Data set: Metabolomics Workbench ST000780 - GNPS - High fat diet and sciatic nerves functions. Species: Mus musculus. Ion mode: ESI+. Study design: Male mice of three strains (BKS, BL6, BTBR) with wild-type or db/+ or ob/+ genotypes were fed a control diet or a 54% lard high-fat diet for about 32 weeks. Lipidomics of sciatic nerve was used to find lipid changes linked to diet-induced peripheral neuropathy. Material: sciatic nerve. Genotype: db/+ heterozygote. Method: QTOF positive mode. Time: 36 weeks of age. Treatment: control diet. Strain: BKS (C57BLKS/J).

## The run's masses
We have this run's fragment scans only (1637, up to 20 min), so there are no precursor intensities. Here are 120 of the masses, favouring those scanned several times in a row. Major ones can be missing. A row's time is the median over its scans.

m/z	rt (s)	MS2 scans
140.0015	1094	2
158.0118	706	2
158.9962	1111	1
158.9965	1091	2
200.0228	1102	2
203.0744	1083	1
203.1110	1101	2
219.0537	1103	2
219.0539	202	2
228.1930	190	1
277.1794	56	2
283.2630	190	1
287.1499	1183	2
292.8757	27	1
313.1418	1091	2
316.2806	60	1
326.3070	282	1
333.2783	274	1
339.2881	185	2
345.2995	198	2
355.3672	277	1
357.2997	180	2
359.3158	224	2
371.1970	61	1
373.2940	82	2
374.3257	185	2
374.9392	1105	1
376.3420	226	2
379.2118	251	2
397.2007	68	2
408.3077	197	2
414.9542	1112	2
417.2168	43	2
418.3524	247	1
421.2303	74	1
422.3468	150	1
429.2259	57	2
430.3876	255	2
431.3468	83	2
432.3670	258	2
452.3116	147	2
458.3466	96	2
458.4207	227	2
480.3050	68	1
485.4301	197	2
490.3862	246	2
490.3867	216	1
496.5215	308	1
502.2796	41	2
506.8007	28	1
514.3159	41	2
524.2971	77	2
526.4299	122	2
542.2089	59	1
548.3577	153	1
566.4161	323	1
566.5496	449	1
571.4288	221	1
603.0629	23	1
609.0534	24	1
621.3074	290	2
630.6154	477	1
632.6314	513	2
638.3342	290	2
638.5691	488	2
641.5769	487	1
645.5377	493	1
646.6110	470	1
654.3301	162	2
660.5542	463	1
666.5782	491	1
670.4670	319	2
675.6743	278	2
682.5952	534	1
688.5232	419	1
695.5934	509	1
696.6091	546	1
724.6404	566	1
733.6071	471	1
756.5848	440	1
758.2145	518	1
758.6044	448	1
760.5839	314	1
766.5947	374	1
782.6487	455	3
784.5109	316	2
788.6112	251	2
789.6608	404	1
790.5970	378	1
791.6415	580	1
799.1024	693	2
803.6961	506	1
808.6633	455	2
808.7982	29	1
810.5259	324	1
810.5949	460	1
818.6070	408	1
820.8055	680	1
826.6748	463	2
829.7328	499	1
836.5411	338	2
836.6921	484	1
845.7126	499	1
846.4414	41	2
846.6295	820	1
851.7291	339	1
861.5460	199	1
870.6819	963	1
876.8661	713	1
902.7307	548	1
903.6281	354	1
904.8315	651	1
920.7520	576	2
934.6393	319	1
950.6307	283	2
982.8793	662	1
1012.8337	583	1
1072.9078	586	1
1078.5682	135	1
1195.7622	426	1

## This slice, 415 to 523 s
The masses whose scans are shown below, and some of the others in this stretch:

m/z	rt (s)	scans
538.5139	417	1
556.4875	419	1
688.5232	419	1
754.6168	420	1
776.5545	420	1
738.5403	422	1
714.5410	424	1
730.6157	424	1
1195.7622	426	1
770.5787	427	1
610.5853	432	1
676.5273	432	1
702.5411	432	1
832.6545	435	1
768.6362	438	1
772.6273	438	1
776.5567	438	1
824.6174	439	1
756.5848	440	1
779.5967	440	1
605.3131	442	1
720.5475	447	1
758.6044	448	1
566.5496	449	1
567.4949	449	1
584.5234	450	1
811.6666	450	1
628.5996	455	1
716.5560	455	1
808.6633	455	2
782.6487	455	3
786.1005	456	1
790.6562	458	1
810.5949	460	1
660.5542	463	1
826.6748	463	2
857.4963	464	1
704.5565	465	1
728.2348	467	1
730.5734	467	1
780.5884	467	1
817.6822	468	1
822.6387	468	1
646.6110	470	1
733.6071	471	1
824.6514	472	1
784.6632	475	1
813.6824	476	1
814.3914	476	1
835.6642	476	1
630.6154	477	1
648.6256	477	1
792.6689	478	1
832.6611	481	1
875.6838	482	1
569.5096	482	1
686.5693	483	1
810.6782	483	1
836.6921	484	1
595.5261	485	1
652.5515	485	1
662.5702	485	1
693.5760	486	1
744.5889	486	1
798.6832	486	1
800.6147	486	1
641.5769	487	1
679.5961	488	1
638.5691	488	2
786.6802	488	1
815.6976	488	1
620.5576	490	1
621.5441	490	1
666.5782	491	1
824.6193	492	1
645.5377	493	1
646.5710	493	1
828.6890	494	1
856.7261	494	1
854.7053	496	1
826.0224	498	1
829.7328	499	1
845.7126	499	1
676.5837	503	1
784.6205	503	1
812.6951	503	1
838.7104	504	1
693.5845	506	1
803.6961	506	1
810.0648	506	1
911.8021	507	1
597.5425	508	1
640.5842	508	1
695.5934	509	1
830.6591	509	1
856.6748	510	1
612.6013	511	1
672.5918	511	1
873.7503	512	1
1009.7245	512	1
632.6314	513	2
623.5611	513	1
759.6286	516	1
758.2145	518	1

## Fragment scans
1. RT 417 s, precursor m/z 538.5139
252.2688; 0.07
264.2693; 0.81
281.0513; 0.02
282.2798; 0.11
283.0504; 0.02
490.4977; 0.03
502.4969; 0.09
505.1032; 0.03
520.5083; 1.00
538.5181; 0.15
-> A weak lead: Cer 34:1;O2, C34H67NO3, [M+H]+. Estimated probability 0.66.
Peak formulas, by exact mass: 252.2688: C17H34N+; 264.2693: C18H34N+; 282.2798: C18H36NO+; 502.4969: C34H64NO+ (loss of 2 H2O); 520.5083: C34H66NO2+ (loss of H2O); 538.5181: precursor

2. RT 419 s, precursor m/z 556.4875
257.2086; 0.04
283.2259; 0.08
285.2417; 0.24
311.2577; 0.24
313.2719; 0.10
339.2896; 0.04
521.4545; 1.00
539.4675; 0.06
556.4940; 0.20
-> Ion C33H66NO5+, likely [M+NH4]+ of C33H62O5; structure open. Estimated probability 1.00.
Peak formulas, by exact mass: 283.2259: C17H31O3+; 285.2417: C17H33O3+; 311.2577: C19H35O3+; 313.2719: C19H37O3+; 339.2896: C21H39O3+; 521.4545: C33H61O4+ (loss of H2O + NH3); 539.4675: C33H63O5+ (loss of NH3); 556.4940: precursor

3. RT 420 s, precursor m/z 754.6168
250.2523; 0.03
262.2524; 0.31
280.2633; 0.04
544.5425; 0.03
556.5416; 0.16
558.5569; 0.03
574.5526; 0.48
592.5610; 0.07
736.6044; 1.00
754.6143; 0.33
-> A weak lead: HexCer 38:2;O2, C44H83NO8, [M+H]+. Estimated probability 0.65.
Peak formulas, by exact mass: 262.2524: C18H32N+; 574.5526: C38H72NO2+; 736.6044: C44H82NO7+ (loss of H2O); 754.6143: precursor

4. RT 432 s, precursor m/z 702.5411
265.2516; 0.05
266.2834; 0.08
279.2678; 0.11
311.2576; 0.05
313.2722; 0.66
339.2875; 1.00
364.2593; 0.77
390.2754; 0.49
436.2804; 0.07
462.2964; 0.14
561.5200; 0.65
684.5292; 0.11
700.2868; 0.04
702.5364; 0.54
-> C39H77NO7P+ fits the precursor's mass; [M+H]+ of C39H76NO7P. Structure not assigned.
Peak formulas, by exact mass: 265.2516: C18H33O+; 266.2834: C18H36N+; 279.2678: C19H35O+; 311.2576: C19H35O3+; 313.2722: C19H37O3+; 339.2875: C21H39O3+; 364.2593: C18H39NO4P+; 390.2754: C20H41NO4P+; 436.2804: C21H43NO6P+; 462.2964: C23H45NO6P+; 684.5292: C39H75NO6P+ (loss of H2O); 702.5364: precursor

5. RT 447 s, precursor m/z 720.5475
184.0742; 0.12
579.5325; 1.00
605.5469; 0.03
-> Composition C39H79NO8P+; not identified further. Estimated probability 1.00.
Peak formulas, by exact mass: 184.0742: C5H15NO4P+; 579.5325: C37H71O4+

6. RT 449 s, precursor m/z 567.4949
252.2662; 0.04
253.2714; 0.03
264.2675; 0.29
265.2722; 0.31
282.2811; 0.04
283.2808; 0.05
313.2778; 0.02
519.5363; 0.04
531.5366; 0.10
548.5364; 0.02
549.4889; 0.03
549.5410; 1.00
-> Composition C35H67O5+; not identified further. Much of the strong signal is not assigned to this ion.

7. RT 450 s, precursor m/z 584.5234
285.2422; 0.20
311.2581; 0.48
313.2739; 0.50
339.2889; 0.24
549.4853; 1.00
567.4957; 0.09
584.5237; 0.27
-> diacylglycerol; DG 32:1; C35H66O5; [M+NH4]+.
Peak formulas, by exact mass: 285.2422: C17H33O3+; 311.2581: C19H35O3+; 313.2739: C19H37O3+; 339.2889: C21H39O3+; 549.4853: C35H65O4+ (loss of H2O + NH3); 567.4957: C35H67O5+ (loss of NH3); 584.5237: precursor

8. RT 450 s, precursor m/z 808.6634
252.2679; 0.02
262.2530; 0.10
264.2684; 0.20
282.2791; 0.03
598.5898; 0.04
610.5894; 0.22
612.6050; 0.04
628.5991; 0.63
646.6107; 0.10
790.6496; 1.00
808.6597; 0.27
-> Composition C48H90NO8+; not identified further. Estimated probability 1.00. Likely class: Sphingolipids.
Peak formulas, by exact mass: 262.2530: C18H32N+; 264.2684: C18H34N+; 646.6107: C42H80NO3+; 808.6597: precursor

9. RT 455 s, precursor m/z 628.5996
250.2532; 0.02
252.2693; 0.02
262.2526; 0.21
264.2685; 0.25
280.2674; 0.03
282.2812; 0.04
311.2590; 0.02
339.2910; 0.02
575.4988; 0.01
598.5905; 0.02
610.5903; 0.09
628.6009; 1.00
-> Composition C42H78NO2+; not identified further. Estimated probability 0.99. Likely class: Sphingolipids.
Peak formulas, by exact mass: 250.2532: C17H32N+; 252.2693: C17H34N+; 262.2526: C18H32N+; 264.2685: C18H34N+; 282.2812: C18H36NO+; 598.5905: C41H76NO+ (loss of CH2O); 610.5903: C42H76NO+ (loss of H2O); 628.6009: precursor

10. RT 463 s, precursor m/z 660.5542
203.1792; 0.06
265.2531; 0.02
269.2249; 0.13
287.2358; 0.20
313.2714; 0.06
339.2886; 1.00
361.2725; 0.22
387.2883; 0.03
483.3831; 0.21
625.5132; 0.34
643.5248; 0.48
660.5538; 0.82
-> Ion C41H74NO5+, likely [M+NH4]+ of C41H70O5; structure open. Estimated probability 0.99.
Peak formulas, by exact mass: 203.1792: C15H23+; 269.2249: C20H29+; 287.2358: C20H31O+; 339.2886: C21H39O3+; 361.2725: C23H37O3+; 660.5538: precursor

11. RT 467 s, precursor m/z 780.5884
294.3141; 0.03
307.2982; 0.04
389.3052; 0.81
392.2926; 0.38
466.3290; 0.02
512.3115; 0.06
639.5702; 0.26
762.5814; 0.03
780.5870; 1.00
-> A weak lead: PE O-40:5, C45H82NO7P, [M+H]+. Estimated probability 0.52.
Peak formulas, by exact mass: 294.3141: C20H40N+; 307.2982: C21H39O+; 389.3052: C25H41O3+; 512.3115: C27H47NO6P+; 639.5702: C43H75O3+; 780.5870: precursor

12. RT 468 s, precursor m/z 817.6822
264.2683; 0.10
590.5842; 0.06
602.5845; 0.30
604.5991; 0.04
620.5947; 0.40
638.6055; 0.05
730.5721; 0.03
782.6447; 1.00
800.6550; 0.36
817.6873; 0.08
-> Composition C46H93N2O9+; not identified further.

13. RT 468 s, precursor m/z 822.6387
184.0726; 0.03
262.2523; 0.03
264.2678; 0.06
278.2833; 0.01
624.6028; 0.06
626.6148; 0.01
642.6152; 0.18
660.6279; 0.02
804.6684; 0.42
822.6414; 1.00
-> Composition C46H89NNaO9+; not identified further. Another ion of the same compound would help confirm this.

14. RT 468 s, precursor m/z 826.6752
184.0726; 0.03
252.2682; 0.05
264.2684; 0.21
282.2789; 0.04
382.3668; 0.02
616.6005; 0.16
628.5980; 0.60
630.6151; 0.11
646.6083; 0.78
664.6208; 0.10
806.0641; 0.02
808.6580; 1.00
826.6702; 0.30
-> Composition C48H92NO9+; not identified further. Estimated probability 1.00.
Peak formulas, by exact mass: 252.2682: C17H34N+; 264.2684: C18H34N+; 616.6005: C41H78NO2+; 630.6151: C42H80NO2+; 646.6083: C46H78O+•; 664.6208: C42H82NO4+; 826.6702: precursor

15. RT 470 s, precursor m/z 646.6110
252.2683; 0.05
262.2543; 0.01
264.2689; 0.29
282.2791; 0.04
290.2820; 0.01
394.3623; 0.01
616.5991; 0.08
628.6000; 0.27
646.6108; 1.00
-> Fragments are those of a ceramide. Mass fits Cer 18:1;O2/24:2, C42H79NO3, as [M+H]+.
Peak formulas, by exact mass: 252.2683: C17H34N+; 264.2689: C18H34N+; 282.2791: C18H36NO+; 616.5991: C41H78NO2+ (loss of CH2O); 628.6000: C42H78NO2+ (loss of H2O); 646.6108: precursor

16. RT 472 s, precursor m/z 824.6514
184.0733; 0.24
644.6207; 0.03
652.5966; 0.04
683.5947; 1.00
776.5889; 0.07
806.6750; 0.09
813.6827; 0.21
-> Ion C48H91NO7P+, likely [M+H]+ of C48H90NO7P; structure open. Estimated probability 0.79.
Peak formulas, by exact mass: 184.0733: C5H15NO4P+; 683.5947: C45H79O4+

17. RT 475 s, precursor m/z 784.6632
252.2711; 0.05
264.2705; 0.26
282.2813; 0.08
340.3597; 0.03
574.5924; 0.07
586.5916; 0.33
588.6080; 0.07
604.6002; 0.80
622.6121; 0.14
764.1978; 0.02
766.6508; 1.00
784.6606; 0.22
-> Ion C46H90NO8+, likely [M+H]+ of C46H89NO8; structure open. Estimated probability 1.00. Likely class: Sphingolipids.
Peak formulas, by exact mass: 264.2705: C18H34N+; 282.2813: C18H36NO+; 574.5924: C39H76NO+; 586.5916: C40H76NO+; 588.6080: C40H78NO+; 604.6002: C40H78NO2+; 622.6121: C40H80NO3+; 766.6508: C46H88NO7+ (loss of H2O); 784.6606: precursor

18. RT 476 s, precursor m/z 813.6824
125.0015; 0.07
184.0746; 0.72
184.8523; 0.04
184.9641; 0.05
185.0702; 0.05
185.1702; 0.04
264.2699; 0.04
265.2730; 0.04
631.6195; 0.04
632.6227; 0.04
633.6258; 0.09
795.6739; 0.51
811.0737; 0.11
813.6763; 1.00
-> Fragments are those of a sphingomyelin. Mass fits SM 42:2;O2, C47H93N2O6P, as [M+H]+.
Peak formulas, by exact mass: 185.0702: C11H9N2O+; 264.2699: C18H34N+; 795.6739: C47H92N2O5P+ (loss of H2O); 813.6763: precursor

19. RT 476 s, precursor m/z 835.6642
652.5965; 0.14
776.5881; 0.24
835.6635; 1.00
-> Comes out with scan 18, and the two masses fit one molecule, C47H93N2O6P, as [M+H]+ there and [M+Na]+ here. [M+Na]+ of SM 42:2;O2, C47H93N2O6P. Estimated probability 0.95.
Peak formulas, by exact mass: 776.5881: C44H84NNaO6P+ (loss of C3H9N); 835.6635: precursor

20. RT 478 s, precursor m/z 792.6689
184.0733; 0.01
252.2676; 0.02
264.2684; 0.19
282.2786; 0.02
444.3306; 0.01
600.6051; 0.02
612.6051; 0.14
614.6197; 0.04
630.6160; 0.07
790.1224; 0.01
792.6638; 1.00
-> Mass differences fit C6H10O5 to 630.6160, C6H12O6 to 612.6051. No formula scored well. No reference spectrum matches.

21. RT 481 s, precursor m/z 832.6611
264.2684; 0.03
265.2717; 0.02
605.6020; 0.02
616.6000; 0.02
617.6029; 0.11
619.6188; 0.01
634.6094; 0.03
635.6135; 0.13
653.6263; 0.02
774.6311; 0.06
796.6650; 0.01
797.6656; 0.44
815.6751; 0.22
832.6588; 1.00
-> Ion formula probably C48H91NNaO8+.

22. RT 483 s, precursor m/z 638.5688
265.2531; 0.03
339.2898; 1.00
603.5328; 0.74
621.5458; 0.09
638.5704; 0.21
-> Level 3: DG 18:1_18:1 | C39H72O5 | [M+NH4]+. Double-bond positions are not determined.
Peak formulas, by exact mass: 339.2898: C21H39O3+; 603.5328: C39H71O4+ (loss of H2O + NH3); 621.5458: C39H73O5+ (loss of NH3); 638.5704: precursor

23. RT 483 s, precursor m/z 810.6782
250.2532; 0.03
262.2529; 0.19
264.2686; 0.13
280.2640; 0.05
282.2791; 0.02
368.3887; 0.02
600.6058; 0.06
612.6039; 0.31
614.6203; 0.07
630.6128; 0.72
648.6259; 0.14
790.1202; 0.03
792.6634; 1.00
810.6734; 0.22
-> Composition C48H92NO8+; not identified further. Estimated probability 1.00.
Peak formulas, by exact mass: 262.2529: C18H32N+; 264.2686: C18H34N+; 280.2640: C18H34NO+; 600.6058: C41H78NO+; 614.6203: C42H80NO+; 630.6128: C46H78+•; 648.6259: C42H82NO3+; 810.6734: precursor

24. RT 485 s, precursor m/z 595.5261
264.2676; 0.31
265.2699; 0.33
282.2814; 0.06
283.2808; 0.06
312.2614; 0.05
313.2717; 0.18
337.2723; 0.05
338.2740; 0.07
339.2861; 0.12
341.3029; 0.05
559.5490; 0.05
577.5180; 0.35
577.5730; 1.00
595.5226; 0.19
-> Ion formula probably C37H71O5+. Much of the strong signal is not assigned to this ion.

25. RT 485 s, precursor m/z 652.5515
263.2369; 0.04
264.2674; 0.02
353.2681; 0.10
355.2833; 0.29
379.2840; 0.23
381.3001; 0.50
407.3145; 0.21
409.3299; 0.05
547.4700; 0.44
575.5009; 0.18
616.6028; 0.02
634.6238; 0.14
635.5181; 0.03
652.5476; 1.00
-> Ion formula probably C39H74NO6+.
Peak formulas, by exact mass: 263.2369: C18H31O+; 353.2681: C21H37O4+; 355.2833: C21H39O4+; 379.2840: C23H39O4+; 381.3001: C23H41O4+; 407.3145: C25H43O4+; 409.3299: C25H45O4+; 547.4700: C35H63O4+; 575.5009: C37H67O4+ (loss of C2H7NO2); 652.5476: precursor

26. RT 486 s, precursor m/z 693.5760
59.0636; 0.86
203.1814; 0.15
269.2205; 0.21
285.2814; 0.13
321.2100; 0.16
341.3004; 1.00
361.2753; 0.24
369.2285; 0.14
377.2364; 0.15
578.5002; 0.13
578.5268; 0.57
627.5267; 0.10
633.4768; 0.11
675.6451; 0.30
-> Composition C41H77N2O6+; not identified further. Another ion of the same compound would help confirm this.

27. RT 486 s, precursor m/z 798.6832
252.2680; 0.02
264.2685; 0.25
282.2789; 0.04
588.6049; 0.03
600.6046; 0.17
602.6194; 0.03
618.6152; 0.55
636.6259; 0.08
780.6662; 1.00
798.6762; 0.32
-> Composition C47H92NO8+; not identified further.

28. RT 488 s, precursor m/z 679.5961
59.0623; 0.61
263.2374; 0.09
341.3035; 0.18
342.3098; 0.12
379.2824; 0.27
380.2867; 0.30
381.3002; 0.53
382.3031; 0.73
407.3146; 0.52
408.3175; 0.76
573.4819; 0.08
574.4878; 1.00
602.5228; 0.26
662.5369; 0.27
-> Composition C41H79N2O5+; not identified further. Another ion of the same compound would help confirm this.

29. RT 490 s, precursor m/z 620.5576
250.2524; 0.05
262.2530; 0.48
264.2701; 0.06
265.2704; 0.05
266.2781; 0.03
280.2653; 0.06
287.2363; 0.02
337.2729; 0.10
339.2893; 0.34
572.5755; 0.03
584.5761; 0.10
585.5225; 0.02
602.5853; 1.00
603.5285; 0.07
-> Composition C39H74NO4+; not identified further.

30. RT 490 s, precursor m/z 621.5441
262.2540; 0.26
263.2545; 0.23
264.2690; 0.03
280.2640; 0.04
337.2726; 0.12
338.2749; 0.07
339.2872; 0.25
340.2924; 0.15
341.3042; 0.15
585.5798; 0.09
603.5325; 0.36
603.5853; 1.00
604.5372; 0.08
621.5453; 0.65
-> Comes out with scan 22, and together they fit one molecule, C39H72O5, as [M+NH4]+ there and [M+H]+ here. The ion is then C39H73O5+.

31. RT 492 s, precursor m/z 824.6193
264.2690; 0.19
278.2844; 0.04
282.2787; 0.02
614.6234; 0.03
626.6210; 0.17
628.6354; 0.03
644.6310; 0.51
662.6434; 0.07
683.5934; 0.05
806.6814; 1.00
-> Ion formula probably C47H87NO8P+. A better scan would help confirm this.

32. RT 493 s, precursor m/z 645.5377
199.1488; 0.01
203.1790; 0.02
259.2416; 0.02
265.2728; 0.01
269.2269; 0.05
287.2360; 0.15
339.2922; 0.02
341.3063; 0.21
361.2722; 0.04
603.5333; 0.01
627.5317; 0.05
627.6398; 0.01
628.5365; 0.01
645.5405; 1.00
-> Mass differences fit H2O to 627.5317. Candidate ion formulas, none certain: C36H73N2O7+ 0.17. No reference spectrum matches.

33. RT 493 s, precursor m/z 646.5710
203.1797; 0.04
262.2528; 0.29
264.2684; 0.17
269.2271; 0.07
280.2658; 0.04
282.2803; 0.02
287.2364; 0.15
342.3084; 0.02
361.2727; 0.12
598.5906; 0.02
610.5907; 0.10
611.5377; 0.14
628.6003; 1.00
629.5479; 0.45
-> Composition C41H76NO4+; not identified further. Estimated probability 0.95.
Peak formulas, by exact mass: 203.1797: C15H23+; 262.2528: C18H32N+; 264.2684: C18H34N+; 269.2271: C20H29+; 287.2364: C20H31O+; 361.2727: C23H37O3+; 611.5377: C41H71O3+ (loss of H2O + NH3); 629.5479: C41H73O4+ (loss of NH3)

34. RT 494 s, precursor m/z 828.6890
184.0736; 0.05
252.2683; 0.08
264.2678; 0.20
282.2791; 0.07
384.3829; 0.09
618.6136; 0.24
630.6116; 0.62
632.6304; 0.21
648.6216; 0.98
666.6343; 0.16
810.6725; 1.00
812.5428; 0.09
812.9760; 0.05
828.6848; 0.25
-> Composition C48H94NO9+; not identified further. Estimated probability 1.00.
Peak formulas, by exact mass: 252.2683: C17H34N+; 264.2678: C18H34N+; 282.2791: C18H36NO+; 384.3829: C24H50NO2+; 618.6136: C45H78+•; 630.6116: C46H78+•; 632.6304: C42H82NO2+; 648.6216: C46H80O+•; 666.6343: C46H82O2+•; 828.6848: precursor

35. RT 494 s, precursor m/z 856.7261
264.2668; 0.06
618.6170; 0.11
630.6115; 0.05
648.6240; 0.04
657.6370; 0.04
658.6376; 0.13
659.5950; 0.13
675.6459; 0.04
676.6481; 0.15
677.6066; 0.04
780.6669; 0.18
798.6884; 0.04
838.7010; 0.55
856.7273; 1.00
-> Ion formula probably C49H99N3O6P+. Another ion of the same compound would help confirm this.

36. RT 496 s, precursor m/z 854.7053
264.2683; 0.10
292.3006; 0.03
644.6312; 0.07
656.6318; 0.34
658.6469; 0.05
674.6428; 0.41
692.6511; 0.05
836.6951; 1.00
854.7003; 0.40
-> A weak lead: HexCer 44:2;O3, C50H95NO9, [M+H]+. Estimated probability 0.51.
Peak formulas, by exact mass: 264.2683: C18H34N+; 644.6312: C43H82NO2+; 658.6469: C44H84NO2+; 674.6428: C44H84NO3+; 692.6511: C44H86NO4+; 836.6951: C50H94NO8+ (loss of H2O); 854.7003: precursor

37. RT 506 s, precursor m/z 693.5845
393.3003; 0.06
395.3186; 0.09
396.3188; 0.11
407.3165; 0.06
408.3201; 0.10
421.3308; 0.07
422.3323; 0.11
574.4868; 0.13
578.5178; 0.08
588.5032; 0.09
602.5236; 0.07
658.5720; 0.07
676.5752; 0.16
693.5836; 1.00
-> Ion formula probably C42H78NO6+. The selected precursor is its M+1 isotope peak. Estimated probability 0.62.

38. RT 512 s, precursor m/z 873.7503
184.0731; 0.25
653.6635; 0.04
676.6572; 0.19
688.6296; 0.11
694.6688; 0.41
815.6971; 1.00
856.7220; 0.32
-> Ion formula probably C50H101N2O9+. Another ion of the same compound would help confirm this. Estimated probability 0.54.
Peak formulas, by exact mass: 676.6572: C44H86NO3+; 694.6688: C44H88NO4+; 815.6971: C48H95O9+ (loss of C2H6N2); 856.7220: C50H98NO9+ (loss of NH3)

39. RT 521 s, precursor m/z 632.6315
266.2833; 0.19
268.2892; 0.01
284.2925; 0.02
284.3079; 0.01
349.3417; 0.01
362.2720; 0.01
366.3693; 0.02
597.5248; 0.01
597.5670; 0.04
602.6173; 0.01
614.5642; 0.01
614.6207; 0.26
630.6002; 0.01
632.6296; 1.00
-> Mass differences fit H2O to 614.6207. Candidate ion formulas, none certain: C42H82NO2+ 0.93. Assuming C42H82NO2+: assigned product ions: 614.6207 C42H80NO+, 266.2833 C18H36N+. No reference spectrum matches.

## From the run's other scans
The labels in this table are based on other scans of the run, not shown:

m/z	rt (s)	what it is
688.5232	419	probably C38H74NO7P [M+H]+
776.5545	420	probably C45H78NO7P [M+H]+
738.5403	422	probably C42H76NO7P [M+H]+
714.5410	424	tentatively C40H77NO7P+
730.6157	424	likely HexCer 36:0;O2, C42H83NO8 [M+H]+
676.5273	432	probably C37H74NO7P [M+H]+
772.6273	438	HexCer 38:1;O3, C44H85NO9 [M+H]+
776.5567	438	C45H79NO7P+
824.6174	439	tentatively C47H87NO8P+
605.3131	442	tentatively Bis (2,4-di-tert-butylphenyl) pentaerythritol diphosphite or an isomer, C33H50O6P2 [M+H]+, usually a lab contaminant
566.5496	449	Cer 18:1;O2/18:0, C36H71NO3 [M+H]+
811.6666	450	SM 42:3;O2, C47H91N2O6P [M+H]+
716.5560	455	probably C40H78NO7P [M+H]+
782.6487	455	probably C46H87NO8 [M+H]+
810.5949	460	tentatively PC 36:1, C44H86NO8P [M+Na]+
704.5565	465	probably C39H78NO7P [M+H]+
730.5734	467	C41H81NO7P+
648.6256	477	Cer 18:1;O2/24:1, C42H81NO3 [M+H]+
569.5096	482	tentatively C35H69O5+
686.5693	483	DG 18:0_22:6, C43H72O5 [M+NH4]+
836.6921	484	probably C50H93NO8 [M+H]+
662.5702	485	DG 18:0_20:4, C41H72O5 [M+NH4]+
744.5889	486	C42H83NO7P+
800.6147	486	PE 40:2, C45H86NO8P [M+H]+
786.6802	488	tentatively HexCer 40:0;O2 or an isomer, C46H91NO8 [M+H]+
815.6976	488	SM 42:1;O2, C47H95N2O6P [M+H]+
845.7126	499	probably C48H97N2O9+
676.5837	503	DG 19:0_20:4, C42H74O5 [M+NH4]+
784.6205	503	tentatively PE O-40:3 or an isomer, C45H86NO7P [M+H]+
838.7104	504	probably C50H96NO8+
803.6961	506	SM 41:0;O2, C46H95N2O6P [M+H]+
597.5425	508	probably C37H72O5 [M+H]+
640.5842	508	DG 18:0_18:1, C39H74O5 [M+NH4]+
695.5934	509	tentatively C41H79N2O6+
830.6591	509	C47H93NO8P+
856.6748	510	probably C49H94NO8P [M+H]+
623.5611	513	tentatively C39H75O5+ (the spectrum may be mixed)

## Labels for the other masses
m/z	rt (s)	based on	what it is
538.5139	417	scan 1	tentatively Cer 34:1;O2, C34H67NO3 [M+H]+
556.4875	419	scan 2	probably C33H62O5 [M+NH4]+
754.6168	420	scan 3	tentatively HexCer 38:2;O2, C44H83NO8 [M+H]+
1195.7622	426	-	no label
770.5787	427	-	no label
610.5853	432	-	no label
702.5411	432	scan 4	probably C39H76NO7P [M+H]+
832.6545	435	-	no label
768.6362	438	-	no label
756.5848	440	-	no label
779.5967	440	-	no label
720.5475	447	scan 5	C39H79NO8P+
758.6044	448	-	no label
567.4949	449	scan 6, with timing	probably [M+H]+ of the molecule that gives 584.5234 (DG 32:1)
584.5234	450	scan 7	DG 32:1, C35H66O5 [M+NH4]+
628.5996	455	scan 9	C42H78NO2+
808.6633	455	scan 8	C48H90NO8+
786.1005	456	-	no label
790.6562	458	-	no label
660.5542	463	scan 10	probably C41H70O5 [M+NH4]+
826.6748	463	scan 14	C48H92NO9+
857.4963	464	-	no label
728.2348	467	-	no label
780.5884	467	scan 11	tentatively PE O-40:5, C45H82NO7P [M+H]+
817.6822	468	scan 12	probably C46H93N2O9+
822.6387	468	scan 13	probably C46H89NNaO9+
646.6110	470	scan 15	Cer 18:1;O2/24:2, C42H79NO3 [M+H]+
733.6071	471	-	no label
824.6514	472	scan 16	probably C48H90NO7P [M+H]+
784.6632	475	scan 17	probably C46H89NO8 [M+H]+
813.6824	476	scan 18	SM 42:2;O2, C47H93N2O6P [M+H]+
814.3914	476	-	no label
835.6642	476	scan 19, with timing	probably [M+Na]+ of the molecule that gives 813.6824 (SM 42:2;O2)
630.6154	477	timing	probably [M+H-H2O]+ of the molecule that gives 648.6256 (Cer 18:1;O2/24:1)
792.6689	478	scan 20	no label
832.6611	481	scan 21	tentatively C48H91NNaO8+
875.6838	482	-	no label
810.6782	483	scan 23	C48H92NO8+
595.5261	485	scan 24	tentatively C37H71O5+ (the spectrum may be mixed)
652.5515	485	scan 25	tentatively C39H74NO6+
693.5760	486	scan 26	probably C41H77N2O6+
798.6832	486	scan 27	probably C47H92NO8+
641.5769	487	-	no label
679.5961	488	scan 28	probably C41H79N2O5+
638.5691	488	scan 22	DG 18:1_18:1, C39H72O5 [M+NH4]+
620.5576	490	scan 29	probably C39H74NO4+
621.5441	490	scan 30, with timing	probably [M+H]+ of the molecule that gives 638.5691 (DG 18:1_18:1)
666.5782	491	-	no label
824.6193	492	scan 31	tentatively C47H87NO8P+
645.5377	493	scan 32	no label
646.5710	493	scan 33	C41H76NO4+
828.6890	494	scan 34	C48H94NO9+
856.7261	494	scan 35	tentatively C49H99N3O6P+
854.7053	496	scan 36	tentatively HexCer 44:2;O3, C50H95NO9 [M+H]+
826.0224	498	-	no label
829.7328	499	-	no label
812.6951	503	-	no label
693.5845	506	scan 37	perhaps an isotope peak of C42H78NO6+
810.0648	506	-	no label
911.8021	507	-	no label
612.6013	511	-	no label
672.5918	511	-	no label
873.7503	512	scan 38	tentatively C50H101N2O9+
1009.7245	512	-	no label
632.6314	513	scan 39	no label
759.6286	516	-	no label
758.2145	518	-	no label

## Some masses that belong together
- At 450 s, 2 masses probably come from one molecule, DG 32:1 (C35H66O5): 584.5234 [M+NH4]+ and 567.4949 [M+H]+.
- At 476 s, 2 masses probably come from one molecule, SM 42:2;O2 (C47H93N2O6P): 813.6824 [M+H]+ and 835.6642 [M+Na]+.
- At 477 s, 2 masses probably come from one molecule, Cer 18:1;O2/24:1 (C42H81NO3): 648.6256 [M+H]+ and 630.6154 [M+H-H2O]+.
- At 488 s, 2 masses probably come from one molecule, DG 18:1_18:1 (C39H72O5): 638.5691 [M+NH4]+ and 621.5441 [M+H]+.